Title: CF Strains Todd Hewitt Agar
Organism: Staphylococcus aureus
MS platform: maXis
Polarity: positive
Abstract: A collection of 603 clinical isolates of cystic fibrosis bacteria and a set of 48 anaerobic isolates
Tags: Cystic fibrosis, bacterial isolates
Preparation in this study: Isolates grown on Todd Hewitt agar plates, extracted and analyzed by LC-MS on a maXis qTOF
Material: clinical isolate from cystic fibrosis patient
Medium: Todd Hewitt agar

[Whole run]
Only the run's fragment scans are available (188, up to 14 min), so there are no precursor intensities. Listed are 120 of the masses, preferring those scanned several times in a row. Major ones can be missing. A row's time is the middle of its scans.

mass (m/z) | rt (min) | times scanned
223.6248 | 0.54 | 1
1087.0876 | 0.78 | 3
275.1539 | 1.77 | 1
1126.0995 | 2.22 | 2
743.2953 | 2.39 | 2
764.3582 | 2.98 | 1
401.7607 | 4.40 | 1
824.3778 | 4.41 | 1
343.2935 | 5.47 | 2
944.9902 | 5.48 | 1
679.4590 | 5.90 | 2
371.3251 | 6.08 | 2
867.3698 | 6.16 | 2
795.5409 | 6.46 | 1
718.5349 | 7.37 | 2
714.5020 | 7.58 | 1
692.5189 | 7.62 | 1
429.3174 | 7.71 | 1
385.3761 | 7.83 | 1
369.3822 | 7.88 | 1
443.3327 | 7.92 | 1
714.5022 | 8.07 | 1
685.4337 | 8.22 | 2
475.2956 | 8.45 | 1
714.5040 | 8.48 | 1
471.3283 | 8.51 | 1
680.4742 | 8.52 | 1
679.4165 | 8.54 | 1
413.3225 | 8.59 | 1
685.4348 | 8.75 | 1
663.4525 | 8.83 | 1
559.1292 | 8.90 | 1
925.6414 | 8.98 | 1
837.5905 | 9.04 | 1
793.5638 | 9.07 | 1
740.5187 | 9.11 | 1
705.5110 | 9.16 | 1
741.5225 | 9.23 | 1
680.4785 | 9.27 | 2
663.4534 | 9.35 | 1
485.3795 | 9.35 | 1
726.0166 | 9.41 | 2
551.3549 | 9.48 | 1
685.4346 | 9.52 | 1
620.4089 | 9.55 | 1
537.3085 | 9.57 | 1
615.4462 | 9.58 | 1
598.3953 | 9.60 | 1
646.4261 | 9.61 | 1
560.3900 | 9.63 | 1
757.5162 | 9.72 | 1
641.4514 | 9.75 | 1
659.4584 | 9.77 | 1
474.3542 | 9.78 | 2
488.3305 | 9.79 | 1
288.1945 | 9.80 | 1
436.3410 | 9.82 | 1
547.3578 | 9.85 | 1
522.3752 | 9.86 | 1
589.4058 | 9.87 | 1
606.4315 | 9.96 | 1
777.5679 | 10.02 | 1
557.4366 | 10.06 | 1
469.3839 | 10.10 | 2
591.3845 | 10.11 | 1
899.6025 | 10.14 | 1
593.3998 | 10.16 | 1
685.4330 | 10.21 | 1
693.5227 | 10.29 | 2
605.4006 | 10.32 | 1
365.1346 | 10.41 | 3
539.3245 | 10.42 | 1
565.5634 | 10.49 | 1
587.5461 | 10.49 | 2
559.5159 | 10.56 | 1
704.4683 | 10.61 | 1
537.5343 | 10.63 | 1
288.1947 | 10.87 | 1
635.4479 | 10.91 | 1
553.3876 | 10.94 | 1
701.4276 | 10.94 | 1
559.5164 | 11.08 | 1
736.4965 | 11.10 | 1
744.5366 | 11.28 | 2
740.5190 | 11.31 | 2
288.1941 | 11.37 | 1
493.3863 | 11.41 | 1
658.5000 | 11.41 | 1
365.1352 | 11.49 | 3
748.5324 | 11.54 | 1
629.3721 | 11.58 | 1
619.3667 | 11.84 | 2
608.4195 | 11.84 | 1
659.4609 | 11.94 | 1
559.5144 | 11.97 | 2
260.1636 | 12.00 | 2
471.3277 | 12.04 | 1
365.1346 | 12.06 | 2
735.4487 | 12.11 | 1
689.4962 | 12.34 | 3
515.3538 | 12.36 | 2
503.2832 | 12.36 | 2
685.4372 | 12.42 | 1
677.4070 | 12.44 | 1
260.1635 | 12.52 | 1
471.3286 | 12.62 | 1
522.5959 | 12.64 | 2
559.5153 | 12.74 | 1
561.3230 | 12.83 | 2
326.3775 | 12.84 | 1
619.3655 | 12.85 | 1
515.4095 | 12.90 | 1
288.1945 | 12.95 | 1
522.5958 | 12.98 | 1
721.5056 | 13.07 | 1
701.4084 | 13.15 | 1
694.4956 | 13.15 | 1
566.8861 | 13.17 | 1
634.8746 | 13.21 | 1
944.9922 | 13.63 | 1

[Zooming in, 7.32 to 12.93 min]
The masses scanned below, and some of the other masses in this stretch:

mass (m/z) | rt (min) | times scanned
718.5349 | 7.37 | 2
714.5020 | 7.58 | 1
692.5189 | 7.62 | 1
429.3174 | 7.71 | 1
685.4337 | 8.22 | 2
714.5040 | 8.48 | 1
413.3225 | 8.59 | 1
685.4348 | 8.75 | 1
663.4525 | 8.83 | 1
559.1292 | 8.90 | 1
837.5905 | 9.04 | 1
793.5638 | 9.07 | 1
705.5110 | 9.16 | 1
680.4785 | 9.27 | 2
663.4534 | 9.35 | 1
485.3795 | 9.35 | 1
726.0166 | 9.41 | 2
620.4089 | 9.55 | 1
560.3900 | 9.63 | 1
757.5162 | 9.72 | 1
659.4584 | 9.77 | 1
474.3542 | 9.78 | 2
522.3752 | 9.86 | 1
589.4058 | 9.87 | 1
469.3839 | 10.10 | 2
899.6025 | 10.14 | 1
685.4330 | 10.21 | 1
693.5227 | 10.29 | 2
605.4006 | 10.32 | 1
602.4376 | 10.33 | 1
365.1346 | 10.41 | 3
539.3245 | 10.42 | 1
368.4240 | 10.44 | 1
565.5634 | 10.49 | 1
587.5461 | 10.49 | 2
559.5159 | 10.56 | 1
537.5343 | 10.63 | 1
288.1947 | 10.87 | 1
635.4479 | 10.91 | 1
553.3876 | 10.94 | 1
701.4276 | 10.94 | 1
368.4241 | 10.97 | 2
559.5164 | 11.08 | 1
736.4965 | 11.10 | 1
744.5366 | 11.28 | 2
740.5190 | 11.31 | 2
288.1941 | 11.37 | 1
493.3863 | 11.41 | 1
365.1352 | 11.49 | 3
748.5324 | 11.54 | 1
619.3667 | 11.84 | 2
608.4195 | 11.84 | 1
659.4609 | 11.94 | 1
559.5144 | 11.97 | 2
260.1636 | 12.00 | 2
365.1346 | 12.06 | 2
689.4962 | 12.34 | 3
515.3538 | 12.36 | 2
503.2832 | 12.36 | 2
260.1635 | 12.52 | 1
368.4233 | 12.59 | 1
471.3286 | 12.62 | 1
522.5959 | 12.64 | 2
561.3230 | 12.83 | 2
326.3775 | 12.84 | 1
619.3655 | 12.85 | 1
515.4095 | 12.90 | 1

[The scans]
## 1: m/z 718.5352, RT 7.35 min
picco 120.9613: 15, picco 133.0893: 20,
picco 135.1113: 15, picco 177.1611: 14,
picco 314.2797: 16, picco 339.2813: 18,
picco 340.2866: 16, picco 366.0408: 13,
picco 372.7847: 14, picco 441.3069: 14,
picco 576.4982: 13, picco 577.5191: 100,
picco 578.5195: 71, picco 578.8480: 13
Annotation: [M+H]+ of PE 34:1, C39H76NO8P (rule-based lipid annotation). Only the total of carbons and double bonds is known.
Peak assignments: 576.4982 = C36H66NO4+; 577.5191 = C37H69O4+

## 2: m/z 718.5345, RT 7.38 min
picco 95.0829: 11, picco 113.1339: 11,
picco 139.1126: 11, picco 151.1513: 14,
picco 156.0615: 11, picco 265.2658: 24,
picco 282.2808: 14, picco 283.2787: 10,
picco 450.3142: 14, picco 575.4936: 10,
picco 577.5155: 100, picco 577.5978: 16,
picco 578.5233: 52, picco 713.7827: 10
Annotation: Level 3: PE 34:1 | C39H76NO8P | [M+H]+.
Peak assignments: 139.1126 = C9H15O+; 577.5155 = C37H69O4+; 578.5233 = C33H73NO4P+

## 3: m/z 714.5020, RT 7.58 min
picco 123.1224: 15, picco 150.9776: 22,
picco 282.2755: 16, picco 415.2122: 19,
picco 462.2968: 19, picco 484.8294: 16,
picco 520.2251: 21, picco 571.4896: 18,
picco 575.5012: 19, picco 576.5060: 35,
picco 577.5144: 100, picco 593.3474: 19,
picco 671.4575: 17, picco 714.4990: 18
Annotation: [M+Na]+ of PE 32:0, C37H74NO8P. Another ion of the same compound would help confirm this.
Peak assignments: 150.9776 = C3H4O5P+; 575.5012 = C35H68NaO4+; 577.5144 = C35H70NaO4+; 671.4575 = C35H69NaO8P+ loss of C2H5N; 714.4990 = C37H74NNaO8P+ (precursor)

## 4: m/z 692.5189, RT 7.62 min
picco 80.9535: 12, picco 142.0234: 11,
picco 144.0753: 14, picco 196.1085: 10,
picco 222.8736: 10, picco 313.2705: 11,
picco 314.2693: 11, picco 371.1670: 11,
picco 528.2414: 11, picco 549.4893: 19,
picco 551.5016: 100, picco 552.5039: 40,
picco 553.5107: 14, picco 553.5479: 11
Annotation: Elutes with scan 3, and the two masses fit one molecule, C37H74NO8P, as [M+Na]+ there and [M+H]+ here. [M+H]+ of PE 32:0, C37H74NO8P (rule-based lipid annotation).
Peak assignments: 196.1085 = C7H19NO3P+; 313.2705 = C19H37O3+; 314.2693 = C18H36NO3+; 549.4893 = C35H65O4+; 551.5016 = C35H67O4+

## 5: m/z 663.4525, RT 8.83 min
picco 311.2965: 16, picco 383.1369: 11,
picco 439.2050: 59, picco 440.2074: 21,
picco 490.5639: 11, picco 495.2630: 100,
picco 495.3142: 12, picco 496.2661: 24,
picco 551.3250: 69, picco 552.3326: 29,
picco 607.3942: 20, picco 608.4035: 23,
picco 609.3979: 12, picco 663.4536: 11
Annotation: The ion is C42H64O4P+. Class: Organic phosphoric acids and derivatives.
Possible structures for C42H63O4P [M+H]+ (probability): Tris(2,4-di-tert-butylphenyl)phosphate, CC(C)(C)c1ccc(OP(=O)(Oc2ccc(C(C)(C)C)cc2C(C)(C)C)Oc2ccc(C(C)(C)C)cc2C(C)(C)C)c(C(C)(C)C)c1 (19%); tris(2,5-ditert-butylphenyl) phosphate, CC(C)(C)c1ccc(C(C)(C)C)c(OP(=O)(Oc2cc(C(C)(C)C)ccc2C(C)(C)C)Oc2cc(C(C)(C)C)ccc2C(C)(C)C)c1 (4%); CC(C)(C)c1cc(OP(=O)(Oc2ccc(C(C)(C)C)cc2C(C)(C)C)Oc2ccc(C(C)(C)C)cc2C(C)(C)C)cc(C(C)(C)C)c1 (4%); none of these (73%)
Peak assignments: 383.1369 = C22H24O4P+; 439.2050 = C26H32O4P+; 495.2630 = C30H40O4P+; 551.3250 = C34H48O4P+; 607.3942 = C38H56O4P+ loss of C4H8; 663.4536 = C42H64O4P+ (precursor)

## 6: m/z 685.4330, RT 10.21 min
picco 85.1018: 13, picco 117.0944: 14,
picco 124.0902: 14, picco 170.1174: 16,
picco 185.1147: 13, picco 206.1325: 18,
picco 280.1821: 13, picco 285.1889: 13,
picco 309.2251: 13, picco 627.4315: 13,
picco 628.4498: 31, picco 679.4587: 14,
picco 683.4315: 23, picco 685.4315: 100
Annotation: The ion is C42H63NaO4P+. Another ion of the same compound would help confirm this.

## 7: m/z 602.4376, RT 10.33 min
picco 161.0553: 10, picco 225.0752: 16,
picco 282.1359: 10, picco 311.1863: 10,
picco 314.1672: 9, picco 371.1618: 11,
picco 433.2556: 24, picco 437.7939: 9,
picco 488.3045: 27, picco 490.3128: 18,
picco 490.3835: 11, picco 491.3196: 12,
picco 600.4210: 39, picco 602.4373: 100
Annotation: Ion formula probably C34H61NNaO6+. This scan alone may not settle the call.

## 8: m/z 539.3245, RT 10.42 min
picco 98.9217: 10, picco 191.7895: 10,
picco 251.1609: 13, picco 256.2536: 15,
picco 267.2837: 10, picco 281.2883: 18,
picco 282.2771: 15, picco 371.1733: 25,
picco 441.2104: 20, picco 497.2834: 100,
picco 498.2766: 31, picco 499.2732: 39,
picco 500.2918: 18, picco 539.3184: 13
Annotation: The ion is C31H49NaO4P+. Another ion of the same compound would help confirm this. Much of the strong signal is not assigned to this ion.

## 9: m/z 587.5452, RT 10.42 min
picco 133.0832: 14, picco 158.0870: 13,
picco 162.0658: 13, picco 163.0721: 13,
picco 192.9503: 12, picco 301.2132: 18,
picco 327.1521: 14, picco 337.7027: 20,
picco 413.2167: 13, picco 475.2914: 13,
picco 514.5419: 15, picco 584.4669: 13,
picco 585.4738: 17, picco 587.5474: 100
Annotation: Ion formula probably C36H72N2NaO2+. Another ion of the same compound would help confirm this. Much of the strong signal is not assigned to this ion.

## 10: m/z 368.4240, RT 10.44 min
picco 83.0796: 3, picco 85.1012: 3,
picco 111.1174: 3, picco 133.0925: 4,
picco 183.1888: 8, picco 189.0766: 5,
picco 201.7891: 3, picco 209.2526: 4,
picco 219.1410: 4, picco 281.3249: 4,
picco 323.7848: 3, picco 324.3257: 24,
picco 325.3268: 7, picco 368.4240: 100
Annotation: The ion is C25H54N+. This scan alone may not settle the call.

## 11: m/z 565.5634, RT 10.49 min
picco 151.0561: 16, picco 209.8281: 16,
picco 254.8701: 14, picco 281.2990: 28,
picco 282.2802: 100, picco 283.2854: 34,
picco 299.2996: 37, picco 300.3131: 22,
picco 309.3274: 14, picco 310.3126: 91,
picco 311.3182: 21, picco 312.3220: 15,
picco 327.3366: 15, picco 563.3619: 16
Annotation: Ion formula probably C36H73N2O2+. This scan alone may not settle the call.

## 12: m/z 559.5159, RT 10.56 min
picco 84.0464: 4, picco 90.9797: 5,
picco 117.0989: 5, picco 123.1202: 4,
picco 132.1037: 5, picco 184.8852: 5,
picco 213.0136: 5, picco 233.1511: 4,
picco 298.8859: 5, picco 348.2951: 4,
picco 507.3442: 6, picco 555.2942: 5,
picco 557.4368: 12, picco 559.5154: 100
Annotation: Ion formula probably C34H68N2NaO2+. Another ion of the same compound would help confirm this.

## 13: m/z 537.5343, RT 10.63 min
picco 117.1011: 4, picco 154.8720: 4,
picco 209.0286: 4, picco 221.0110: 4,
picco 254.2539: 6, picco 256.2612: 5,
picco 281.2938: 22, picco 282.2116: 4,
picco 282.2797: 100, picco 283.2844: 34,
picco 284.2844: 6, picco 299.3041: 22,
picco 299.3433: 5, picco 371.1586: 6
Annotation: Tentatively N-[2-(hexadecanoylamino)ethyl]hexadecanamide, CCCCCCCCCCCCCCCC(=O)NCCNC(=O)CCCCCCCCCCCCCCC or a related isomer (C34H68N2O2, [M+H]+). Class: Fatty Acyls.
Peak assignments: 117.1011 = C5H13N2O+; 256.2612 = C16H34NO+; 281.2938 = C18H37N2+; 282.2797 = C18H36NO+; 299.3041 = C18H39N2O+; 299.3433 = C19H43N2+

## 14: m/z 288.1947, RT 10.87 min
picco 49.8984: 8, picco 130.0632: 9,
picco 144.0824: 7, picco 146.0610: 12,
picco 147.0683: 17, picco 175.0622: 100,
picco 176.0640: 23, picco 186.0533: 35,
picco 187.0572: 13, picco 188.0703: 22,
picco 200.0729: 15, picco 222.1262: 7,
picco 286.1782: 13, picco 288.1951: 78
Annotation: The ion is C18H26NO2+. Class: Quinolines and derivatives.
Peak assignments: 188.0703 = C11H10NO2+; 222.1262 = C16H16N+; 288.1951 = C18H26NO2+ (precursor)

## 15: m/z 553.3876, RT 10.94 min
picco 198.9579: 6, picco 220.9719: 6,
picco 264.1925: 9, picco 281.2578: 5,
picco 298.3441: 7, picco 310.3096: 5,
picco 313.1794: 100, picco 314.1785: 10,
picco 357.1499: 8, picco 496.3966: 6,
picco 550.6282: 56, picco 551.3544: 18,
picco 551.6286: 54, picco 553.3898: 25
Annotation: Tentatively vitamin e succinate, Cc1c(C)c2c(c(C)c1OC(=O)CCC(=O)O)CCC(C)(CCCC(C)CCCC(C)CCCC(C)C)O2 or a related isomer (C33H54O5, [M+Na]+). Much of the strong signal is not assigned to this ion.

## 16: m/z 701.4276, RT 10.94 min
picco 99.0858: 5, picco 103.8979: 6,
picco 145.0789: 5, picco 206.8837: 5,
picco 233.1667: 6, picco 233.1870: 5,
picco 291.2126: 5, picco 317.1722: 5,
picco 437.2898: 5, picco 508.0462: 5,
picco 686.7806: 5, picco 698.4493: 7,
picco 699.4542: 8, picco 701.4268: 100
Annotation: Ion formula probably C40H61O10+. This scan alone may not settle the call.

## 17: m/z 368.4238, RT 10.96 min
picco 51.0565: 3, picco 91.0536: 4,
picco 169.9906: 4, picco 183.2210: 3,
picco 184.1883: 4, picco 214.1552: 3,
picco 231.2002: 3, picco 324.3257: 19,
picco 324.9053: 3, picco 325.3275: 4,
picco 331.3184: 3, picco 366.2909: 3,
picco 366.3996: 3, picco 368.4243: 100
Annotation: Ion formula probably C25H54N+. This scan alone may not settle the call.

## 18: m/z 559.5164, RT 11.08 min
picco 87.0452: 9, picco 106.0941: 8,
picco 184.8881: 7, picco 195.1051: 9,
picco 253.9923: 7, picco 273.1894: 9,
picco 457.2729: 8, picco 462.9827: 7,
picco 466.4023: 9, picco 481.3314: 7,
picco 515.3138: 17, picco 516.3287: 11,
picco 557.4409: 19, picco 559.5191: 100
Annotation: Ion formula probably C34H68N2NaO2+. Another ion of the same compound would help confirm this.

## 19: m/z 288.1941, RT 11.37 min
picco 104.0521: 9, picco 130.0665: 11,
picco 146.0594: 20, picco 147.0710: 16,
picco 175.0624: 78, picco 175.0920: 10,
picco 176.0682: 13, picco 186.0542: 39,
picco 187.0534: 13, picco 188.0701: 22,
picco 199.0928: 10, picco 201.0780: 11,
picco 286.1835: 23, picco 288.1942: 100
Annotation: Ion formula probably C18H26NO2+.

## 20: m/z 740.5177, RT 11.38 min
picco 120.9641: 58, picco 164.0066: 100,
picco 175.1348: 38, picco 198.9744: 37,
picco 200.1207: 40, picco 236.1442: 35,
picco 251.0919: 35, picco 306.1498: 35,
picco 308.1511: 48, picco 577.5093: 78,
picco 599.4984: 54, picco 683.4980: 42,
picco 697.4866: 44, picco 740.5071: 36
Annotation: A weak lead: PE 34:1, C39H76NO8P, [M+Na]+. This scan alone may not settle the call.
Peak assignments: 164.0066 = C2H8NNaO4P+; 236.1442 = C17H18N+; 251.0919 = C13H15O5+; 599.4984 = C37H68NaO4+

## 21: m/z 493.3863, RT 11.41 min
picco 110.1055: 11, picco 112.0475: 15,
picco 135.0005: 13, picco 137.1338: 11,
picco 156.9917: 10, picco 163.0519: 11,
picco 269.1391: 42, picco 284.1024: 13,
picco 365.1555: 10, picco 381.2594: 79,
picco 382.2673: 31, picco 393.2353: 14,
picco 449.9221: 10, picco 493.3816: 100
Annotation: Ion formula probably C28H54NaO5+. This scan alone may not settle the call.

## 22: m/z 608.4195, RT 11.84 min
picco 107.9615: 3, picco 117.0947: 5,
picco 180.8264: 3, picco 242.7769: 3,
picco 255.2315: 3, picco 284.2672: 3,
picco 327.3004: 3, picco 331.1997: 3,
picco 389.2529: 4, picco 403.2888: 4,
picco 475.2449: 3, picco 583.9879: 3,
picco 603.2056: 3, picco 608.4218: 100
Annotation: Ion formula probably C36H60NNaO3P+. Another ion of the same compound would help confirm this.

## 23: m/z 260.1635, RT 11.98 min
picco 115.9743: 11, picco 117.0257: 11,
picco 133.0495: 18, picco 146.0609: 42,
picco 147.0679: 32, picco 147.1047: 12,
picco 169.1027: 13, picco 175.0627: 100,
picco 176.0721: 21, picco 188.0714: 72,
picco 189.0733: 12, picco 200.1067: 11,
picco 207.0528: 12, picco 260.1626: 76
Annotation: Tentatively 2-heptyl-3-hydroxy-4(1H)-Quinolone, CCCCCCCc1nc2ccccc2c(O)c1O or a related isomer (C16H21NO2, [M+H]+). Class: Quinolines and derivatives.
Possible structures for C16H21NO2 [M+H]+ (probability): 2-heptyl-3-hydroxy-4(1H)-Quinolone, CCCCCCCc1nc2ccccc2c(O)c1O (43%); none of these (57%)
Peak assignments: 146.0609 = C9H8NO+; 188.0714 = C11H10NO2+ loss of C5H12; 200.1067 = C13H14NO+ loss of C3H8O; 260.1626 = C16H22NO2+ (precursor)

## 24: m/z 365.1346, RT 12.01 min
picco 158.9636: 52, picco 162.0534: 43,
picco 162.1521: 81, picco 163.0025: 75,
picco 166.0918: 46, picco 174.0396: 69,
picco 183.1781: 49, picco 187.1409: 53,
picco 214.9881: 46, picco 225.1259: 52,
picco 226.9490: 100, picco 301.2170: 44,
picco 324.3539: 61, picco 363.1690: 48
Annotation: Ion formula probably C20H22NaO5+. This scan alone may not settle the call. Much of the strong signal is not assigned to this ion.

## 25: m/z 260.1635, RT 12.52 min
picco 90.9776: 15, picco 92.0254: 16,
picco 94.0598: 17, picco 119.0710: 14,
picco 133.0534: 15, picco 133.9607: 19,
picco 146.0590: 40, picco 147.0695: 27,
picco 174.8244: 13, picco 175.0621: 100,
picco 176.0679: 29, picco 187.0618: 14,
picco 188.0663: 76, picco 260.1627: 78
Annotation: Likely 2-heptyl-3-hydroxy-4(1H)-Quinolone, CCCCCCCc1nc2ccccc2c(O)c1O or a close isomer (C16H21NO2, [M+H]+). Much of the strong signal is not assigned to this ion.

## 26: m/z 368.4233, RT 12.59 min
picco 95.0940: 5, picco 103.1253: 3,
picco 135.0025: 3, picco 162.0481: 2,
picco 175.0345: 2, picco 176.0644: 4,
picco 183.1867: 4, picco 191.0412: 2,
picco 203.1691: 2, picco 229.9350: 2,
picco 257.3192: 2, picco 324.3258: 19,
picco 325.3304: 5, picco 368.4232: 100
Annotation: Ion formula probably C25H54N+. This scan alone may not settle the call.

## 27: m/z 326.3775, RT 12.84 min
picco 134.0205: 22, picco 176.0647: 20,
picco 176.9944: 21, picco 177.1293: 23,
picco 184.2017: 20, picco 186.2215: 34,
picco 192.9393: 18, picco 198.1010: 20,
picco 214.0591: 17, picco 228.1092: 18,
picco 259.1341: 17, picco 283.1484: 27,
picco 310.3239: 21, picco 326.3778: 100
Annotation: Ion formula probably C22H48N+. Much of the strong signal is not assigned to this ion.

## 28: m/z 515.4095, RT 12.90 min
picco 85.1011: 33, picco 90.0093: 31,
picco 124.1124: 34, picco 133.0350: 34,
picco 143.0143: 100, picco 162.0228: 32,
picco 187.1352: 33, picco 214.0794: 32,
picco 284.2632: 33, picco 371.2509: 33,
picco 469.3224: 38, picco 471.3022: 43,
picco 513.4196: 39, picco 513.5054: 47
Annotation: Ion formula probably C30H59O4S+. This scan alone may not settle the call. Much of the strong signal is not assigned to this ion.

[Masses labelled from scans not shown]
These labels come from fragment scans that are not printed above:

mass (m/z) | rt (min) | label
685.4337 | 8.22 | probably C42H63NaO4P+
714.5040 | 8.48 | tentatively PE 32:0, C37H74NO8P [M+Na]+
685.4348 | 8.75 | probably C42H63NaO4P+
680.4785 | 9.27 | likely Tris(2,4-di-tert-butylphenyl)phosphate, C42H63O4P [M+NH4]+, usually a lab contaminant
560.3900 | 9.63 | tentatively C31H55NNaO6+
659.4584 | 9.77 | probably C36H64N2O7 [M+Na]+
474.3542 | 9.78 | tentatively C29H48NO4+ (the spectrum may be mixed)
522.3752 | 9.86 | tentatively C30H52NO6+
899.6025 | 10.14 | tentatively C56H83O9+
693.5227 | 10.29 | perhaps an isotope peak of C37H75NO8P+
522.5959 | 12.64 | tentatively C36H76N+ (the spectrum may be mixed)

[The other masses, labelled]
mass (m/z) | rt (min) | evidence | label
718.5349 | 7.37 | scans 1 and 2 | PE 34:1, C39H76NO8P [M+H]+
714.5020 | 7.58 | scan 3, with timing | probably [M+Na]+ of the molecule that gives 692.5189 (PE 32:0)
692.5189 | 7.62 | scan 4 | PE 32:0, C37H74NO8P [M+H]+
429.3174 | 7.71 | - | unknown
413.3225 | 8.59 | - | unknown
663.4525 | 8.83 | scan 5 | C42H64O4P+
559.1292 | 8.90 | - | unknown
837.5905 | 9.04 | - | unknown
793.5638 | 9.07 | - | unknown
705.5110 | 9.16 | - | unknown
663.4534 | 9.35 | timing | probably [M+H]+ of the molecule that gives 680.4785 (likely Tris(2,4-di-tert-butylphenyl)phosphate), usually a lab contaminant
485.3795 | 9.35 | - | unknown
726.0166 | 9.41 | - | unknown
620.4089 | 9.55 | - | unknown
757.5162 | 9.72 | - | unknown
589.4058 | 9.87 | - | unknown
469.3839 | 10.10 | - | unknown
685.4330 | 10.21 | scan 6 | probably C42H63NaO4P+
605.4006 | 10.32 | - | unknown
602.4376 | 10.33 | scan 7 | tentatively C34H61NNaO6+
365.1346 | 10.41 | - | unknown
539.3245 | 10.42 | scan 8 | probably C31H49NaO4P+ (the spectrum may be mixed)
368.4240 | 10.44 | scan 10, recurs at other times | probably C25H54N+ (perhaps background, or a peak's tail)
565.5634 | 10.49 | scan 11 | tentatively C36H73N2O2+
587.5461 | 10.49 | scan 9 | tentatively C36H72N2NaO2+ (the spectrum may be mixed)
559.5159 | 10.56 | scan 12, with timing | probably [M+Na]+ of the molecule that gives 537.5343 (tentatively N-[2-(hexadecanoylamino)ethyl]hexadecanamide or an isomer), usually a lab contaminant
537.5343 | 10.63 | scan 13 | tentatively N-[2-(hexadecanoylamino)ethyl]hexadecanamide or an isomer, C34H68N2O2 [M+H]+, usually a lab contaminant
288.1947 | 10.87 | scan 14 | C18H26NO2+
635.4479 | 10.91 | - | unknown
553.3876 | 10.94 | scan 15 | tentatively vitamin e succinate or an isomer, C33H54O5 [M+Na]+ (the spectrum may be mixed)
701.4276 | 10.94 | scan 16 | tentatively C40H61O10+
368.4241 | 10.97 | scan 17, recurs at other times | tentatively C25H54N+ (perhaps background, or a peak's tail)
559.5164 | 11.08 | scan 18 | tentatively C34H68N2NaO2+
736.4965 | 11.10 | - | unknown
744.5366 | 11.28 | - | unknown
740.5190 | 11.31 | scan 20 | tentatively PE 34:1, C39H76NO8P [M+Na]+
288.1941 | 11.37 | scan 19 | tentatively C18H26NO2+
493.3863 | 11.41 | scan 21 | tentatively C28H54NaO5+
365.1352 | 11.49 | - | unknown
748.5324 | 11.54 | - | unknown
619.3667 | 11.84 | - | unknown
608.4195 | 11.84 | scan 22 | tentatively C36H60NNaO3P+
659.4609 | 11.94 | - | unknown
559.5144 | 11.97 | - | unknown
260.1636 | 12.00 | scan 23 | tentatively 2-heptyl-3-hydroxy-4(1H)-Quinolone or an isomer, C16H21NO2 [M+H]+
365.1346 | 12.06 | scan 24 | tentatively C20H22NaO5+ (the spectrum may be mixed)
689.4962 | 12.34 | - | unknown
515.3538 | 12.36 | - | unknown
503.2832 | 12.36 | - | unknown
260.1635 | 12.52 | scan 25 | likely 2-heptyl-3-hydroxy-4(1H)-Quinolone or an isomer, C16H21NO2 [M+H]+ (the spectrum may be mixed)
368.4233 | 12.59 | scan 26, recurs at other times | tentatively C25H54N+ (perhaps background, or a peak's tail)
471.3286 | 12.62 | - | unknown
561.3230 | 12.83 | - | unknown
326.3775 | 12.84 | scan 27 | tentatively C22H48N+ (the spectrum may be mixed)
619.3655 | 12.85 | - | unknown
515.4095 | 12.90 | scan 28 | tentatively C30H59O4S+ (the spectrum may be mixed)

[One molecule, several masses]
- At 7.62 min, 2 masses probably come from one molecule, PE 32:0 (C37H74NO8P): 692.5189 [M+H]+ and 714.5020 [M+Na]+.
- At 9.27 min, 2 masses probably come from one molecule, likely Tris(2,4-di-tert-butylphenyl)phosphate (C42H63O4P), usually a lab contaminant: 680.4785 [M+NH4]+ and 663.4534 [M+H]+.
- At 10.63 min, 2 masses probably come from one molecule, tentatively N-[2-(hexadecanoylamino)ethyl]hexadecanamide or an isomer (C34H68N2O2), usually a lab contaminant: 537.5343 [M+H]+ and 559.5159 [M+Na]+.